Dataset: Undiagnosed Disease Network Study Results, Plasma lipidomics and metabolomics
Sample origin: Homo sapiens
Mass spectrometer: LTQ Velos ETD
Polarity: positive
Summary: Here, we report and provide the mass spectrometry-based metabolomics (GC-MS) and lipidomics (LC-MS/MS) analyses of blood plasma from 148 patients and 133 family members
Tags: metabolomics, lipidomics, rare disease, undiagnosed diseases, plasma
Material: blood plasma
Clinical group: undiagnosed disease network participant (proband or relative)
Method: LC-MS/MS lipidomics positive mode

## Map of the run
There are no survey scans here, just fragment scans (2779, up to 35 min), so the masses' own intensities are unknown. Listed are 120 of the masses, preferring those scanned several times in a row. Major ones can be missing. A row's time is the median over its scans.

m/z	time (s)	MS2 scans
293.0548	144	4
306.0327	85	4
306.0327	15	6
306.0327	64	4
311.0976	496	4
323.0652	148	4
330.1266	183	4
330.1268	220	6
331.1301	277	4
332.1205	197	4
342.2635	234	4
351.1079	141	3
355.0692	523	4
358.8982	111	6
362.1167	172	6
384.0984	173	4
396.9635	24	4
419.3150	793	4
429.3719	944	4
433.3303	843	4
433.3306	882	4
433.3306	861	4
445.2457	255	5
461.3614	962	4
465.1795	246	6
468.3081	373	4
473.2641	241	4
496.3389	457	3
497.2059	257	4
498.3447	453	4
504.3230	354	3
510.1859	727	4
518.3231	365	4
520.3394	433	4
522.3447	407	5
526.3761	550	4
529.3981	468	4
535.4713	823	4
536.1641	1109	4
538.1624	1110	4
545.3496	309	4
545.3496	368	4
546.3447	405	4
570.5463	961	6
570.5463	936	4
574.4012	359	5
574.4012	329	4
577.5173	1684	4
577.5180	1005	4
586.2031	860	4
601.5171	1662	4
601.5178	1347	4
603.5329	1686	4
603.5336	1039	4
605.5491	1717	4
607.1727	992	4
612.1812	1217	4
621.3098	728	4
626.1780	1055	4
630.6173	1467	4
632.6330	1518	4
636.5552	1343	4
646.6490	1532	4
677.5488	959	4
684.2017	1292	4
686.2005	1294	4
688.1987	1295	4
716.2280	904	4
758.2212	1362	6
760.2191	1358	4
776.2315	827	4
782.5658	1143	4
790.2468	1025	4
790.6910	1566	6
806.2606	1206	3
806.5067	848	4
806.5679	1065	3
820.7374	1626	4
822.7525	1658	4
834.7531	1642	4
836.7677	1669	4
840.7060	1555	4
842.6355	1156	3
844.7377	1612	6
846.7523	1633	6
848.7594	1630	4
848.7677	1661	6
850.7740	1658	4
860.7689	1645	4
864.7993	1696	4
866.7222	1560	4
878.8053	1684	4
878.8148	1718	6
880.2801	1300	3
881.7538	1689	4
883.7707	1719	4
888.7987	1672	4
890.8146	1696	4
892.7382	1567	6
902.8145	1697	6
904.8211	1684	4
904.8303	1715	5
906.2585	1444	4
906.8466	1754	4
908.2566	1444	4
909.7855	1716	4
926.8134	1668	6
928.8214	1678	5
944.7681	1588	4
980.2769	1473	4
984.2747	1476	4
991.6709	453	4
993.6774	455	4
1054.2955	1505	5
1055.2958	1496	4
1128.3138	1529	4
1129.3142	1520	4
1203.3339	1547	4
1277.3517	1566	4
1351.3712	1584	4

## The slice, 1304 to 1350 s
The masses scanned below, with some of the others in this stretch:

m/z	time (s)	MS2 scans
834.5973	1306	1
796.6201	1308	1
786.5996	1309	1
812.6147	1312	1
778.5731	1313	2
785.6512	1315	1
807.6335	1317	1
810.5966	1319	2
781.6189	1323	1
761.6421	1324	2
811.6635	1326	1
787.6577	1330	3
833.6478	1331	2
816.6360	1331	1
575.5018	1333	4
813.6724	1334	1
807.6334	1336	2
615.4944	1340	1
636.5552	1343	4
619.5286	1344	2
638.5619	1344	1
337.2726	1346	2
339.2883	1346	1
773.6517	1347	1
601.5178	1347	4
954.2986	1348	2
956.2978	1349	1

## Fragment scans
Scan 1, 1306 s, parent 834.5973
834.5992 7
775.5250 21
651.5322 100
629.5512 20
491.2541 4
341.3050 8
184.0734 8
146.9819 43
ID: Assigned product ions: 775.5250 C43H77NaO8P+, 629.5512 C41H73O4+, 341.3050 C21H41O3+, 146.9819 C2H5NaO4P+. Best ion formula, uncertain: C46H86NNaO8P+. (p = 0.59) Class: Glycerophospholipids.

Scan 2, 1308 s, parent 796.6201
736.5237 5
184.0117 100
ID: Best ion formula, uncertain: C46H87NO7P+.

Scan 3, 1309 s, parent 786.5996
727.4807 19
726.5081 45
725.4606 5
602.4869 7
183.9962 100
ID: Best ion formula, uncertain: C44H85NO8P+.

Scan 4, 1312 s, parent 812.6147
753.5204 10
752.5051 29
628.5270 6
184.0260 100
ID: Ion formula C46H87NO8P+; adduct and structure open. This scan alone may not settle the call. Some main peaks are unassigned, so the spectrum may be mixed.

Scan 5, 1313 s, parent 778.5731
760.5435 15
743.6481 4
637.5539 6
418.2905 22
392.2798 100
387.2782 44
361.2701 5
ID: Best ion formula, uncertain: C45H81NO7P+.

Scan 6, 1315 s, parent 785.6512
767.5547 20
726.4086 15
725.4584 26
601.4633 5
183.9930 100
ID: Ion formula C45H90N2O6P+; adduct and structure open. This scan alone may not settle the call.

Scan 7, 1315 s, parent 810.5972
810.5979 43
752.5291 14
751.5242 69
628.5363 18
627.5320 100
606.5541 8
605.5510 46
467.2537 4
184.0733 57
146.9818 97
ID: Ion formula C44H86NNaO8P+; adduct and structure open. This scan alone may not settle the call. (p = 0.92)

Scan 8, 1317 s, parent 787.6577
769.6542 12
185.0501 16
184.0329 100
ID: Best ion formula, uncertain: C45H90N2O6P+. What was isolated is the M+2 isotope of that ion.

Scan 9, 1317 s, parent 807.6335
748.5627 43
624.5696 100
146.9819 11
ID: A weak lead: SM 40:2;O2, C45H89N2O6P, [M+Na]+. (p = 0.51)

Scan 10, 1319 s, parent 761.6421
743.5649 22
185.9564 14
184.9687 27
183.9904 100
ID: Best ion formula, uncertain: C43H88N2O6P+. What was isolated is the M+2 isotope of that ion.

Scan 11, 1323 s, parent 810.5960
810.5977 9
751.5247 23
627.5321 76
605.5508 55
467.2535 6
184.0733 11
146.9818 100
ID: Ion formula C44H86NNaO8P+; adduct and structure open. This scan alone may not settle the call. (p = 0.90)

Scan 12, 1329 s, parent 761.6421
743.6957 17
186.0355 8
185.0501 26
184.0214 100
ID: Best ion formula, uncertain: C43H88N2O6P+. What was isolated is the M+2 isotope of that ion.

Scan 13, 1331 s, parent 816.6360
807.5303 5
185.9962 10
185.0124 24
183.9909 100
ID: Best ion formula, uncertain: C46H89NO8P+. What was isolated is the M+2 isotope of that ion.

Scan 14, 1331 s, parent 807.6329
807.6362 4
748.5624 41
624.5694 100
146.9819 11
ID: Peaks explained: 748.5624 C42H80NNaO6P+, 146.9819 C2H5NaO4P+. A weak lead: SM 40:2;O2, C45H89N2O6P, [M+Na]+. (p = 0.51)

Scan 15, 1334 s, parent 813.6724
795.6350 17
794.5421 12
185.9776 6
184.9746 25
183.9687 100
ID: Best ion formula, uncertain: C47H92N2O6P+. What was isolated is the M+2 isotope of that ion.

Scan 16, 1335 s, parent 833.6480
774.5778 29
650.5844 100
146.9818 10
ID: Peaks explained: 774.5778 C44H82NNaO6P+, 146.9818 C2H5NaO4P+. Likely the lipid SM 42:3;O2 (C47H91N2O6P, [M+Na]+). (p = 0.83)

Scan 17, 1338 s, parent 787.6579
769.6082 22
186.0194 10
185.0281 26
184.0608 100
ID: Best ion formula, uncertain: C45H90N2O6P+. What was isolated is the M+2 isotope of that ion.

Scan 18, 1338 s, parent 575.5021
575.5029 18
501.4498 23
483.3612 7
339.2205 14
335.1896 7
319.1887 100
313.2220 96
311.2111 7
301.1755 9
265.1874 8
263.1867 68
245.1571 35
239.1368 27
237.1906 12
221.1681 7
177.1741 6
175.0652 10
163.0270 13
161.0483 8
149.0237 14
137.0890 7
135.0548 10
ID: Best ion formula, uncertain: C37H67O4+. This scan alone may not settle the call. Some main peaks are unassigned, so the spectrum may be mixed.

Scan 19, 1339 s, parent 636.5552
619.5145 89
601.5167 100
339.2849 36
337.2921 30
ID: Best ion formula, uncertain: C39H74NO5+. This scan alone may not settle the call.

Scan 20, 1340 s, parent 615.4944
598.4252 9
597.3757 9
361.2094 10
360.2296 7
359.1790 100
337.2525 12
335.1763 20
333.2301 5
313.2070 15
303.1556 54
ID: Best ion formula, uncertain: C37H68NaO5+. This ion alone may not settle the call.

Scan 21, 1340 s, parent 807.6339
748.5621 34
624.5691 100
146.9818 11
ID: Assigned ions: 748.5621 C42H80NNaO6P+, 146.9818 C2H5NaO4P+. A weak lead: SM 40:2;O2, C45H89N2O6P, [M+Na]+. (p = 0.51)

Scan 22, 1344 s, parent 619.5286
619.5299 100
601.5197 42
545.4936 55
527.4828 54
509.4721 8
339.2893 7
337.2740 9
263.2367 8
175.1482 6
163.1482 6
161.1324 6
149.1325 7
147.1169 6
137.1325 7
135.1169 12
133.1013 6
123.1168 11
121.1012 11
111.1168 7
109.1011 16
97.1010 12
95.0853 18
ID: Fragment formulas: 601.5197 C39H69O4+, 545.4936 C36H65O3+, 527.4828 C36H63O2+, 95.0853 C7H11+. Ion C39H71O5+, likely [M+H]+ of C39H70O5; structure open. (p = 0.85)

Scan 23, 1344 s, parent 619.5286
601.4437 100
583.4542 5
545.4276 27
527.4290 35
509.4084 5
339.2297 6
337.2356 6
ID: Ion formula C39H71O5+; adduct and structure open. This scan alone may not settle the call. Some main peaks are unassigned, so the spectrum may be mixed.

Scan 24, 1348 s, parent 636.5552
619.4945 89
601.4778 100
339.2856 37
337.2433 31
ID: Elutes with scan 22, and together they fit one molecule, C39H70O5, as [M+H]+ there and [M+NH4]+ here. The ion is then C39H74NO5+.

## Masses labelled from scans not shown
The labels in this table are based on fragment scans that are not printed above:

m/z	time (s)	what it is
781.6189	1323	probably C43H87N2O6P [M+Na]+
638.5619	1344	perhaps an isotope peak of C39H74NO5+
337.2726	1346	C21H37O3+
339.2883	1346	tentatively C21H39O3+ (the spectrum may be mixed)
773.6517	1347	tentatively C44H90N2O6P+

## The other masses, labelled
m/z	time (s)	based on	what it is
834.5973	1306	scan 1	tentatively C46H86NNaO8P+
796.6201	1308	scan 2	tentatively C46H87NO7P+
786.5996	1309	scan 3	tentatively C44H85NO8P+
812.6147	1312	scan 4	probably C46H87NO8P+ (the spectrum may be mixed)
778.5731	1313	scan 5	tentatively C45H81NO7P+
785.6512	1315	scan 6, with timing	probably [M+H]+ of the molecule that gives 807.6335 (tentatively SM 40:2;O2)
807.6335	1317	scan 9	tentatively SM 40:2;O2, C45H89N2O6P [M+Na]+
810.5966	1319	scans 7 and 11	probably C44H86NNaO8P+
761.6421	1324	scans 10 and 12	perhaps an isotope peak of C43H88N2O6P+
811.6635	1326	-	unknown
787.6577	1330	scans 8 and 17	perhaps an isotope peak of C45H90N2O6P+
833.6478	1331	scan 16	likely SM 42:3;O2, C47H91N2O6P [M+Na]+
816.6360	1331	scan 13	perhaps an isotope peak of C46H89NO8P+
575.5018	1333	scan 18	tentatively C37H67O4+ (the spectrum may be mixed)
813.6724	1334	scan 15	perhaps an isotope peak of C47H92N2O6P+
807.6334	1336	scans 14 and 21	tentatively SM 40:2;O2, C45H89N2O6P [M+Na]+
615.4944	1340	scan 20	tentatively C37H68NaO5+
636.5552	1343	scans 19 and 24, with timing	probably [M+NH4]+ of the molecule that gives 619.5286 (C39H70O5)
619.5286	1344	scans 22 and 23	probably C39H70O5 [M+H]+
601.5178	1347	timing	probably [M+H-H2O]+ of the molecule that gives 619.5286 (C39H70O5)
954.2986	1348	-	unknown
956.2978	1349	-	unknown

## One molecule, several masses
- At 1317 s, 2 masses probably come from one molecule, tentatively SM 40:2;O2 (C45H89N2O6P): 807.6335 [M+Na]+ and 785.6512 [M+H]+.
- At 1344 s, 3 masses probably come from one molecule, C39H70O5: 619.5286 [M+H]+, 636.5552 [M+NH4]+ and 601.5178 [M+H-H2O]+.